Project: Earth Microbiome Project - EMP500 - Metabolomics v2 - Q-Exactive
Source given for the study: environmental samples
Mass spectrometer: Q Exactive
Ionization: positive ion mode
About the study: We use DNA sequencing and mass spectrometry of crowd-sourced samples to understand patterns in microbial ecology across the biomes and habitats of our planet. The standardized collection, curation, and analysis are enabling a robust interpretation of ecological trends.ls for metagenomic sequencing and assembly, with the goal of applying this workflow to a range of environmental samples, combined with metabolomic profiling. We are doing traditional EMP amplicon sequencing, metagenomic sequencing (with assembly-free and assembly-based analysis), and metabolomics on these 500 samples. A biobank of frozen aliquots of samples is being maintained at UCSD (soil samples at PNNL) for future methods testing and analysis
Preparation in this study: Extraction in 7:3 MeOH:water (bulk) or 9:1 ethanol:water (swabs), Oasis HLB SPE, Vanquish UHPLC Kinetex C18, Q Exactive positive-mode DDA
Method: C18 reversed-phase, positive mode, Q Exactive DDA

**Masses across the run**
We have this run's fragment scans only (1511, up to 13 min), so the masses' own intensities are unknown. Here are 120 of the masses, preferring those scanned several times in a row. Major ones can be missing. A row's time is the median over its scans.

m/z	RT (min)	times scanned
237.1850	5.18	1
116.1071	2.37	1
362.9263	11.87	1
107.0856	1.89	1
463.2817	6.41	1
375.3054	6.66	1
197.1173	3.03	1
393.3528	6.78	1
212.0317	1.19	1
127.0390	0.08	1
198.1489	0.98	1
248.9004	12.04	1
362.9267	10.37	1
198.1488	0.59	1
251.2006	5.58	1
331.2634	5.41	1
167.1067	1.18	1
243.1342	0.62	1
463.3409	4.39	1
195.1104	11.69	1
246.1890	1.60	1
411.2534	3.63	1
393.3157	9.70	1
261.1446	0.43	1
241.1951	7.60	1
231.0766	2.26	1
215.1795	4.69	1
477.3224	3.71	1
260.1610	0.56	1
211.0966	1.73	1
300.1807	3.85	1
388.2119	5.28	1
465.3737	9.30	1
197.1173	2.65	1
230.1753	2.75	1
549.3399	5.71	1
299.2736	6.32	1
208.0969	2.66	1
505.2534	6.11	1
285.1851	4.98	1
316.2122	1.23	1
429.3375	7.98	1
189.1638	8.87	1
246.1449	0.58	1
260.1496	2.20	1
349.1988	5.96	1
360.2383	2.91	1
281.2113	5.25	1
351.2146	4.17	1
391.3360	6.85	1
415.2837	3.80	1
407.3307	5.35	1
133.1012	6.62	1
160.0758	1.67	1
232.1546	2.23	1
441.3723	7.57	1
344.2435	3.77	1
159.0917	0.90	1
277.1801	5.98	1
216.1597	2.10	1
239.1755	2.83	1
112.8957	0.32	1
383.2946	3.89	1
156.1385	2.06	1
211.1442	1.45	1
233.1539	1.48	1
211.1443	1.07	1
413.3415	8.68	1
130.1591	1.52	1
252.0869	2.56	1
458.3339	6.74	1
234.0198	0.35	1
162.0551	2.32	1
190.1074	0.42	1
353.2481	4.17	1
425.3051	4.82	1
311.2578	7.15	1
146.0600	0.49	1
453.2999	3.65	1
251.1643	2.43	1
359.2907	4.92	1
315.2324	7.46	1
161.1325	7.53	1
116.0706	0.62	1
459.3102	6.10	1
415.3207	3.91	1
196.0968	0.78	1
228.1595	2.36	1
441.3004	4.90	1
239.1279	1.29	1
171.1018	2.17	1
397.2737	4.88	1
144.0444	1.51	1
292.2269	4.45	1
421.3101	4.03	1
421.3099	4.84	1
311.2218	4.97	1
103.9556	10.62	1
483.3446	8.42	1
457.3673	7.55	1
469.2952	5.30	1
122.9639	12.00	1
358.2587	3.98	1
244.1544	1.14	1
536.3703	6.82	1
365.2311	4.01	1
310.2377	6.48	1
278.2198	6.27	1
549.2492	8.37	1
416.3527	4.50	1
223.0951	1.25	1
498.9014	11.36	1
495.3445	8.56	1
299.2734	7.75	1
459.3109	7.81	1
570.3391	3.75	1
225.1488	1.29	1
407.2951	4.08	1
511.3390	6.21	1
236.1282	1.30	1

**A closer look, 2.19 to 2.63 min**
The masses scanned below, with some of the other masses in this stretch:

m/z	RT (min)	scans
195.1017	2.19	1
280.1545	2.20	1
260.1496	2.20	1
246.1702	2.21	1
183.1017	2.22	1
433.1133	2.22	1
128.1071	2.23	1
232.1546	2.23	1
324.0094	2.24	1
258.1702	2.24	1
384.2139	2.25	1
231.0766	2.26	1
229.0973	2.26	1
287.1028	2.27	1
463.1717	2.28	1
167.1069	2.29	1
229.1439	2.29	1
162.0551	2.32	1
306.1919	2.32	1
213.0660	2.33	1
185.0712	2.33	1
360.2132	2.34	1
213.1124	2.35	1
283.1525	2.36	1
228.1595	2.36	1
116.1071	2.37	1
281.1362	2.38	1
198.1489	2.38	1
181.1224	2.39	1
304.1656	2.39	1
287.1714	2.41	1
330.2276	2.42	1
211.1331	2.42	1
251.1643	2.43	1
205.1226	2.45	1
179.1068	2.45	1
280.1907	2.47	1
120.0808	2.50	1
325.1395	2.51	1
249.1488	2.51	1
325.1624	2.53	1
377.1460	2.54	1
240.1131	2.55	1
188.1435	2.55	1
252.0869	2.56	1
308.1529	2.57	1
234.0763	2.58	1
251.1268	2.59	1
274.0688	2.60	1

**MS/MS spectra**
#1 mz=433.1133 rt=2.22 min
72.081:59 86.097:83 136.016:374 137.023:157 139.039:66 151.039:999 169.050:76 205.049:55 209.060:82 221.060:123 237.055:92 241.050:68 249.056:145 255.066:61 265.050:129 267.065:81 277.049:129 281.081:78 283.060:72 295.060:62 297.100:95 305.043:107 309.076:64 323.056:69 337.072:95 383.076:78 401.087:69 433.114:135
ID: Ion formula probably C21H21O10+.
Peak formulas, by exact mass:
  m/z 136.016 C7H4O3+•
  m/z 137.023 C7H5O3+
  m/z 139.039 C7H7O3+
  m/z 151.039 C8H7O3+
  m/z 169.050 C8H9O4+
  m/z 205.049 C11H9O4+
  m/z 209.060 C14H9O2+
  m/z 221.060 C15H9O2+
  m/z 237.055 C15H9O3+
  m/z 241.050 C14H9O4+
  m/z 255.066 C15H11O4+
  m/z 265.050 C16H9O4+
  m/z 267.065 C16H11O4+
  m/z 281.081 C17H13O4+
  m/z 283.060 C16H11O5+
  m/z 295.060 C17H11O5+
  m/z 309.076 C18H13O5+
  m/z 323.056 C18H11O6+
  m/z 337.072 C19H13O6+
  m/z 383.076 C20H15O8+
  m/z 401.087 C20H17O9+ (CH4O lost)
  m/z 433.114 C21H21O10+ (precursor)

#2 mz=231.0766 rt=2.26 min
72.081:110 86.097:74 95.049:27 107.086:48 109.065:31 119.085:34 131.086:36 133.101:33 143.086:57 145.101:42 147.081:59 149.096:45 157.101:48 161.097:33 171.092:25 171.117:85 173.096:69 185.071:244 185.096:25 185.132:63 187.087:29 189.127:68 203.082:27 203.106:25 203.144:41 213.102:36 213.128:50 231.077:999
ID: Losses from the precursor: CO to 203.082, CO2 to 187.087, CH2O2 to 185.071. By mass alone: 171.092 C11H11N2+, 149.096 C10H13O+, 143.086 C11H11+, 119.085 C9H11+, 109.065 C7H9O+, 107.086 C8H11+, 95.049 C6H7O+.

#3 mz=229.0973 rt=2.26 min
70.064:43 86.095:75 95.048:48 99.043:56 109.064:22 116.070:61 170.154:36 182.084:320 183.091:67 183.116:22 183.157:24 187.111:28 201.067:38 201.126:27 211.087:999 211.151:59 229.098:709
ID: Likely formula C13H12N2O2 ([M+H]+, ion C13H13N2O2+). A better scan would help confirm this.
Peak formulas, by exact mass:
  m/z 182.084 C12H10N2+•
  m/z 183.091 C12H11N2+ (CH2O2 lost)
  m/z 211.087 C13H11N2O+ (H2O lost)
  m/z 229.098 C13H13N2O2+ (precursor)

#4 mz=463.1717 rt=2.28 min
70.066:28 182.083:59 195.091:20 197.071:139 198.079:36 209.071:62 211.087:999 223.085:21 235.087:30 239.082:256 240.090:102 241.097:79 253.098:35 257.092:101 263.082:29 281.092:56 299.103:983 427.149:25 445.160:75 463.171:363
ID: Formula candidates: C22H27N2O9+, score 0.82. If right, neutral C22H26N2O9, [M+H]+. Under C22H27N2O9+: assigned ions: 445.160 C22H25N2O8+, 299.103 C16H15N2O4+, 281.092 C16H13N2O3+, 257.092 C14H13N2O3+, 241.097 C14H13N2O2+, 239.082 C14H11N2O2+, 211.087 C13H11N2O+, 209.071 C13H9N2O+, 197.071 C12H9N2O+.

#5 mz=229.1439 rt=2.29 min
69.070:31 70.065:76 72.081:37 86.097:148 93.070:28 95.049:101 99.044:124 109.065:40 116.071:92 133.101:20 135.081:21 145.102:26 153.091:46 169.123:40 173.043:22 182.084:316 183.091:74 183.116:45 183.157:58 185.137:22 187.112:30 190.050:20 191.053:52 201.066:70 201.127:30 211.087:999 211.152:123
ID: By mass alone: 99.044 C5H7O2+, 95.049 C6H7O+, 86.097 C5H12N+, 70.065 C4H8N+.

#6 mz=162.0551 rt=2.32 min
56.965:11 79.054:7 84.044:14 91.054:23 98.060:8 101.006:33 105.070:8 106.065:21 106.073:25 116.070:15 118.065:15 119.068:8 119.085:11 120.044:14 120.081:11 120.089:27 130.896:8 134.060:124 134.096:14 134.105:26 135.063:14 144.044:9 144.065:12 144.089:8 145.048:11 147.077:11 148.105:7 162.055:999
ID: Likely formula C9H7NO2 ([M+H]+, ion C9H8NO2+).
Peak formulas, by exact mass:
  m/z 79.054 C6H7+ (C3HNO2 lost)
  m/z 91.054 C7H7+ (C2HNO2 lost)
  m/z 106.065 C7H8N+ (C2O2 lost)
  m/z 118.065 C8H8N+ (CO2 lost)
  m/z 120.044 C7H6NO+ (C2H2O lost)
  m/z 134.060 C8H8NO+ (CO lost)
  m/z 144.044 C9H6NO+ (H2O lost)
  m/z 162.055 C9H8NO2+ (precursor)
Chance of each structure for C9H7NO2 [M+H]+:
  7-Methylisatin, Cc1cccc2c1NC(=O)C2=O 10%
  quinoline-2,6-diol, Oc1ccc2nc(O)ccc2c1 5%
  CC1=CC(=O)c2[nH]ccc2C1=O 4%
  none of these 81%

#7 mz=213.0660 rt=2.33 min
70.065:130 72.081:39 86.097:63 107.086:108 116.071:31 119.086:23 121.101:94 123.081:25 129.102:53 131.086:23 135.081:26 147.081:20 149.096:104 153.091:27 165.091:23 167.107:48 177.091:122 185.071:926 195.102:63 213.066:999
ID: Likely formula C12H8N2O2 ([M+H]+, ion C12H9N2O2+). This spectrum alone may not be enough to confirm it.
Peak formulas, by exact mass:
  m/z 185.071 C11H9N2O+ (CO lost)
  m/z 213.066 C12H9N2O2+ (precursor)
Chance of each structure for C12H8N2O2 [M+H]+:
  9H-pyrido[3,4-b]indole-3-carboxylic acid, O=C(O)c1cc2c(cn1)[nH]c1ccccc12 25%
  9H-Pyrido[3,4-b]indole-1-carboxylic acid, O=C(O)c1nccc2c1[nH]c1ccccc12 3%
  none of these 72%

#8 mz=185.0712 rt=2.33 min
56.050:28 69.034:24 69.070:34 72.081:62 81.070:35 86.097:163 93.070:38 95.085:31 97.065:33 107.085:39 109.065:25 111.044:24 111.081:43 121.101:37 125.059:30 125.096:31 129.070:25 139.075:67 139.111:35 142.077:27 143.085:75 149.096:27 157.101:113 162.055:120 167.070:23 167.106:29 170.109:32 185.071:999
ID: Ion formula C11H9N2O+; adduct and structure open. Possibly formed in the source.

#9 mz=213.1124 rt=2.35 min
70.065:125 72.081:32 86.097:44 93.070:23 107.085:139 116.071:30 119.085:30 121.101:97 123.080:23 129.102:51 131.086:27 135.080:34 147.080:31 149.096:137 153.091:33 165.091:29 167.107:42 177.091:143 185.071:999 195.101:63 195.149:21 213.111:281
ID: Losses from the precursor: 2 H2O to 177.091, CH2O2 + H2O to 149.096. By mass alone: 149.096 C10H13O+, 107.085 C8H11+, 70.065 C4H8N+.

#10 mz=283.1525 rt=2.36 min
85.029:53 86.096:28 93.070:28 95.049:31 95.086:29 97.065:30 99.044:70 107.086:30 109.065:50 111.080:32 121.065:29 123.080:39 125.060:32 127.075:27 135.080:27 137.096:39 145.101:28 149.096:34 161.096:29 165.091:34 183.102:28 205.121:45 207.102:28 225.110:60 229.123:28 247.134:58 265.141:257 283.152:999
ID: Losses from the precursor: H2O to 265.141. By mass alone: 165.091 C10H13O2+, 161.096 C11H13O+, 149.096 C10H13O+, 137.096 C9H13O+, 135.080 C9H11O+, 127.075 C7H11O2+, 125.060 C7H9O2+, 123.080 C8H11O+, 121.065 C8H9O+, 111.080 C7H11O+, 109.065 C7H9O+, 107.086 C8H11+, 99.044 C5H7O2+, 97.065 C6H9O+, 95.086 C7H11+, 95.049 C6H7O+, 93.070 C7H9+, 86.096 C5H12N+, 85.029 C4H5O2+.

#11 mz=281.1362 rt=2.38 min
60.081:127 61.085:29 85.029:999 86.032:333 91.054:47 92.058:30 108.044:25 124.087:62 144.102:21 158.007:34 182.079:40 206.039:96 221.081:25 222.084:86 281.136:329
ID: Likely formula C13H22O5 ([M+Na]+, ion C13H22NaO5+). Another ion of the same compound would help confirm this.
Peak formulas, by exact mass:
  m/z 85.029 C4H5O2+
  m/z 91.054 C7H7+
  m/z 281.136 C13H22NaO5+ (precursor)

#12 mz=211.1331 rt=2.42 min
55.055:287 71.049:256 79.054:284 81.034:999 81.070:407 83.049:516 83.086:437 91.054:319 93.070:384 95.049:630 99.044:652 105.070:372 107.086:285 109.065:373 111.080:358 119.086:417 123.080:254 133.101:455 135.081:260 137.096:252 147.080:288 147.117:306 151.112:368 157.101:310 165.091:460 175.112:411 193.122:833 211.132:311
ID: Losses from the precursor: H2O to 193.122, 2 H2O to 175.112, C2H6O to 165.091, C2H4O2 to 151.112. By mass alone: 151.112 C10H15O+, 137.096 C9H13O+, 135.081 C9H11O+, 123.080 C8H11O+, 119.086 C9H11+, 111.080 C7H11O+, 109.065 C7H9O+, 107.086 C8H11+, 105.070 C8H9+, 99.044 C5H7O2+, 95.049 C6H7O+, 93.070 C7H9+, 91.054 C7H7+, 83.086 C6H11+, 83.049 C5H7O+, 81.070 C6H9+, 81.034 C5H5O+, 79.054 C6H7+, 71.049 C4H7O+, 55.055 C4H7+.

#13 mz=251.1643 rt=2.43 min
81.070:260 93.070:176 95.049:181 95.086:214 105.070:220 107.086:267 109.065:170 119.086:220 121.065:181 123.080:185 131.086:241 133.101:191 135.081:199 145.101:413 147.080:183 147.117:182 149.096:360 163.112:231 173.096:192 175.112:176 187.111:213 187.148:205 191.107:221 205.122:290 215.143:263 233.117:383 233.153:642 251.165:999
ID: Losses from the precursor: H2O to 233.153, 2 H2O to 215.143, C2H6O to 205.122, CH2O2 + H2O to 187.148. By mass alone: 163.112 C11H15O+, 149.096 C10H13O+, 135.081 C9H11O+, 123.080 C8H11O+, 121.065 C8H9O+, 119.086 C9H11+, 109.065 C7H9O+, 107.086 C8H11+, 105.070 C8H9+, 95.086 C7H11+, 95.049 C6H7O+, 93.070 C7H9+, 81.070 C6H9+.

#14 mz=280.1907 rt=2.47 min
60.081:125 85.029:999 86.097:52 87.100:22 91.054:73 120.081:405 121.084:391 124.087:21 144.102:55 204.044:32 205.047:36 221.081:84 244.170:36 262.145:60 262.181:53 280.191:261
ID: Likely formula C16H25NO3 ([M+H]+, ion C16H26NO3+).
Peak formulas, by exact mass:
  m/z 60.081 C3H10N+
  m/z 85.029 C4H5O2+
  m/z 86.097 C5H12N+
  m/z 91.054 C7H7+
  m/z 120.081 C8H10N+
  m/z 144.102 C7H14NO2+
  m/z 262.181 C16H24NO2+ (H2O lost)
  m/z 280.191 C16H26NO3+ (precursor)

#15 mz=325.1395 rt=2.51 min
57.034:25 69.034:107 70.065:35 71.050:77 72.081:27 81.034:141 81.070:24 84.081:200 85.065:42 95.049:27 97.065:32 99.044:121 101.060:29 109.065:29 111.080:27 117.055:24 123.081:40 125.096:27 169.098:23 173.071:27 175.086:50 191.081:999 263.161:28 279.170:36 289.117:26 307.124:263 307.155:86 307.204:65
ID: [M+H]+ of C15H20N2O6, probably Quinoxalinedione + 2Methyl +, Cc1cc2[nH]c(=O)c(=O)n(CC(O)C(O)C(O)CO)c2cc1C. Likely class: Diazanaphthalenes.
Peak formulas, by exact mass:
  m/z 69.034 C4H5O+
  m/z 71.050 C4H7O+
  m/z 81.034 C5H5O+
  m/z 84.081 C5H10N+
  m/z 85.065 C5H9O+
  m/z 99.044 C5H7O2+
  m/z 175.086 C10H11N2O+
  m/z 191.081 C10H11N2O2+ (*n1c(=O)c(=O)[nH]c2cc(C)c(C)cc21)
Chance of each structure for C15H20N2O6 [M+H]+:
  Quinoxalinedione + 2Methyl +, Cc1cc2[nH]c(=O)c(=O)n(CC(O)C(O)C(O)CO)c2cc1C 72%
  none of these 28%

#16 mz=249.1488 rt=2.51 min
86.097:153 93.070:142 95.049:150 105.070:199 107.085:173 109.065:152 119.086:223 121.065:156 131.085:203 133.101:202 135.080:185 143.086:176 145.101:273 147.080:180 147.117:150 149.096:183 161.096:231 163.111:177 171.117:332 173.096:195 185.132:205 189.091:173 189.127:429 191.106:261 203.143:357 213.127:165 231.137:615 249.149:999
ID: Losses from the precursor: H2O to 231.137, CH2O2 to 203.143, C2H4O2 to 189.127, CH2O2 + H2O to 185.132. By mass alone: 171.117 C13H15+, 163.111 C11H15O+, 149.096 C10H13O+, 143.086 C11H11+, 135.080 C9H11O+, 121.065 C8H9O+, 119.086 C9H11+, 109.065 C7H9O+, 107.085 C8H11+, 105.070 C8H9+, 95.049 C6H7O+, 93.070 C7H9+, 86.097 C5H12N+.

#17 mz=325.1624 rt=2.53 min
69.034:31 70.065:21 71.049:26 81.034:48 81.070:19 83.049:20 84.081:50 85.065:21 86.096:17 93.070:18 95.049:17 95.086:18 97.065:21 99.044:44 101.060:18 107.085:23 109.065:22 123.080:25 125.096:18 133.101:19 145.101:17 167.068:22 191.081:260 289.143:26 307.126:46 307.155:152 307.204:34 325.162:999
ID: By mass alone: 125.096 C8H13O+, 123.080 C8H11O+, 109.065 C7H9O+, 107.085 C8H11+, 101.060 C5H9O2+, 99.044 C5H7O2+, 97.065 C6H9O+, 95.086 C7H11+, 95.049 C6H7O+, 93.070 C7H9+, 86.096 C5H12N+, 85.065 C5H9O+, 84.081 C5H10N+, 83.049 C5H7O+, 81.070 C6H9+, 81.034 C5H5O+, 71.049 C4H7O+, 70.065 C4H8N+, 69.034 C4H5O+.

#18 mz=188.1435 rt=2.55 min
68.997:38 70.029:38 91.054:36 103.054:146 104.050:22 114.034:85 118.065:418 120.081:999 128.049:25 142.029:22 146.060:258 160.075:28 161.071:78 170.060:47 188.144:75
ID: Likely formula C13H17N ([M+H]+, ion C13H18N+).
Peak formulas, by exact mass:
  m/z 103.054 C8H7+ (C5H11N lost)
  m/z 118.065 C8H8N+ (C5H10 lost)
  m/z 120.081 C8H10N+ (C5H8 lost)
  m/z 188.144 C13H18N+ (precursor)

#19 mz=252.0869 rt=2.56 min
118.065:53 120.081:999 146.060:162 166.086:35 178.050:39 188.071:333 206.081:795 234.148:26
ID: [M+H]+ of C12H13NO5, probably n-carboxyacetyl-d-phenylalanine, O=C(O)CC(=O)NC(Cc1ccccc1)C(=O)O.
Peak formulas, by exact mass:
  m/z 118.065 C8H8N+
  m/z 120.081 C8H10N+ phenylalanine immonium
  m/z 146.060 C9H8NO+
  m/z 188.071 C11H10NO2+ (CH2O2 + H2O lost)
  m/z 206.081 C11H12NO3+ (CH2O2 lost)
Chance of each structure for C12H13NO5 [M+H]+:
  n-carboxyacetyl-d-phenylalanine, O=C(O)CC(=O)NC(Cc1ccccc1)C(=O)O 75%
  none of these 25%

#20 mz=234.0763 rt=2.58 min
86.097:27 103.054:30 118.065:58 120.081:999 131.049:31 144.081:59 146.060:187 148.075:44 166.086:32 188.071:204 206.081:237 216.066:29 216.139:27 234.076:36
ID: Elutes with scan 19, and the two masses fit one molecule, C12H13NO5, as [M+H]+ there and [M+H-H2O]+ here. Tentatively n-carboxyacetyl-d-phenylalanine, O=C(O)CC(=O)NC(Cc1ccccc1)C(=O)O (C12H13NO5, [M+H-H2O]+). Likely class: Carboxylic acids and derivatives.
Peak formulas, by exact mass:
  m/z 118.065 C8H8N+
  m/z 120.081 C8H10N+
  m/z 144.081 C10H10N+ (C2H2O4 lost)
  m/z 146.060 C9H8NO+ (C3H4O3 lost)
  m/z 148.075 C9H10NO+ (C3H2O3 lost)
  m/z 188.071 C11H10NO2+ (CH2O2 lost)
  m/z 206.081 C11H12NO3+ (CO lost)
  m/z 234.076 C12H12NO4+ (precursor)
Chance of each structure for C12H13NO5 [M+H-H2O]+:
  n-carboxyacetyl-d-phenylalanine, O=C(O)CC(=O)NC(Cc1ccccc1)C(=O)O 53%
  none of these 47%

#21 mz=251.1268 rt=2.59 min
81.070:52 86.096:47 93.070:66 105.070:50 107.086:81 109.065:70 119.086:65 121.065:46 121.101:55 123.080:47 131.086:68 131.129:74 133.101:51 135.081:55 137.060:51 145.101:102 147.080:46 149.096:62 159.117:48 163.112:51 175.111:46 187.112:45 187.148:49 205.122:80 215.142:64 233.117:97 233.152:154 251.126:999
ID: Losses from the precursor: H2O to 233.117, CH2O2 to 205.122, C5H8O4 to 119.086, C6H10O4 to 105.070. By mass alone: 163.112 C11H15O+, 149.096 C10H13O+, 135.081 C9H11O+, 131.129 C5H15N4+, 123.080 C8H11O+, 121.065 C8H9O+, 119.086 C9H11+, 109.065 C7H9O+, 107.086 C8H11+, 105.070 C8H9+, 93.070 C7H9+, 86.096 C5H12N+, 81.070 C6H9+.

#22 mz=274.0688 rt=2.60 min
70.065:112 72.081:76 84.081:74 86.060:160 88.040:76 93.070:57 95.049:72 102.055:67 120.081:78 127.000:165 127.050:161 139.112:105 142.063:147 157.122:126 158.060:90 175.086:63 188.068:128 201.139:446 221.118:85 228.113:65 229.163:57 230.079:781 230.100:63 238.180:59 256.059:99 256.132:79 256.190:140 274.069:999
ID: Elutes with scan 19, and the two masses fit one molecule, C12H13NO5, as [M+H]+ there and [M+Na]+ here. So this ion is probably C12H13NNaO5+.
Peak formulas, by exact mass:
  m/z 70.065 C4H8N+
  m/z 72.081 C4H10N+
  m/z 84.081 C5H10N+
  m/z 86.060 C4H8NO+
  m/z 88.040 C3H6NO2+
  m/z 93.070 C7H9+
  m/z 95.049 C6H7O+
  m/z 102.055 C4H8NO2+
  m/z 120.081 C8H10N+
  m/z 127.000 C3H4NaO4+
  m/z 142.063 C8H9NNa+
  m/z 158.060 C10H8NO+
  m/z 188.068 C9H11NNaO2+ (C3H2O3 lost)
  m/z 230.079 C11H13NNaO3+ (CO2 lost)
  m/z 256.059 C12H11NNaO4+ (H2O lost)
  m/z 274.069 C12H13NNaO5+ (precursor)

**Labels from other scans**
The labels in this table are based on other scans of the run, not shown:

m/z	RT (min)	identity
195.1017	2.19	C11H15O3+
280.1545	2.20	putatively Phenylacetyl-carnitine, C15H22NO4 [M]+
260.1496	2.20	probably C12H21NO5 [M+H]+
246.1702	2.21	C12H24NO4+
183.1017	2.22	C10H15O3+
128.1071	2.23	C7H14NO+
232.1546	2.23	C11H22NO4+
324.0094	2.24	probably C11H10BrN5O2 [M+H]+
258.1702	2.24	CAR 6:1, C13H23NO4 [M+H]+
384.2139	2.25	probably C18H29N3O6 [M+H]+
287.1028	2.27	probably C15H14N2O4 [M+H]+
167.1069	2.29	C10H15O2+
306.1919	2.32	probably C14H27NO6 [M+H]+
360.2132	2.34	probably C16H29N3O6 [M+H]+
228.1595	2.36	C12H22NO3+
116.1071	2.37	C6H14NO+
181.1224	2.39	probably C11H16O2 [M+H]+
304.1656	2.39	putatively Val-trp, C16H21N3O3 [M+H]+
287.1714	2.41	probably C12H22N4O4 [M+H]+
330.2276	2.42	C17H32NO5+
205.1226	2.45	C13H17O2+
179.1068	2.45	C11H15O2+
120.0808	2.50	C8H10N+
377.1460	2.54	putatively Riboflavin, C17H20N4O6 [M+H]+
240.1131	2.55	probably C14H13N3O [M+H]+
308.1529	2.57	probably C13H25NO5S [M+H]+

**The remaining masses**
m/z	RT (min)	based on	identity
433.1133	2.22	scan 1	tentatively C21H21O10+
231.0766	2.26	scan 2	unknown
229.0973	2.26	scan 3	probably C13H12N2O2 [M+H]+
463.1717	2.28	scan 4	unknown
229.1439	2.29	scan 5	unknown
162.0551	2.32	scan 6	probably C9H7NO2 [M+H]+
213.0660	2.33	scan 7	probably C12H8N2O2 [M+H]+
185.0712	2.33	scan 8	probably C11H9N2O+
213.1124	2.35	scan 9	unknown
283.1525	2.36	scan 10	unknown
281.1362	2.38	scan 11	probably C13H22O5 [M+Na]+
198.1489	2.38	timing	probably [M+NH4]+ of the molecule that gives 181.1224 (C11H16O2)
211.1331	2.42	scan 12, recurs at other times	unknown (perhaps background, or a peak's tail)
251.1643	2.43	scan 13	unknown
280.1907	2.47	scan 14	probably C16H25NO3 [M+H]+
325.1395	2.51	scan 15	likely Quinoxalinedione + 2Methyl +, C15H20N2O6 [M+H]+
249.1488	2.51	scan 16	unknown
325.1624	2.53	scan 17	unknown
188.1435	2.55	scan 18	probably C13H17N [M+H]+
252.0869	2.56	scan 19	likely n-carboxyacetyl-d-phenylalanine, C12H13NO5 [M+H]+
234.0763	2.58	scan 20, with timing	probably [M+H-H2O]+ of the molecule that gives 252.0869 (likely n-carboxyacetyl-d-phenylalanine)
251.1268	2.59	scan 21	unknown
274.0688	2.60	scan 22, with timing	probably [M+Na]+ of the molecule that gives 252.0869 (likely n-carboxyacetyl-d-phenylalanine)

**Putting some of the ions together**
- At 2.39 min, 2 masses probably come from one molecule, C11H16O2: 181.1224 [M+H]+ and 198.1489 [M+NH4]+.
- At 2.56 min, 3 masses probably come from one molecule, likely n-carboxyacetyl-d-phenylalanine (C12H13NO5): 252.0869 [M+H]+, 274.0688 [M+Na]+ and 234.0763 [M+H-H2O]+.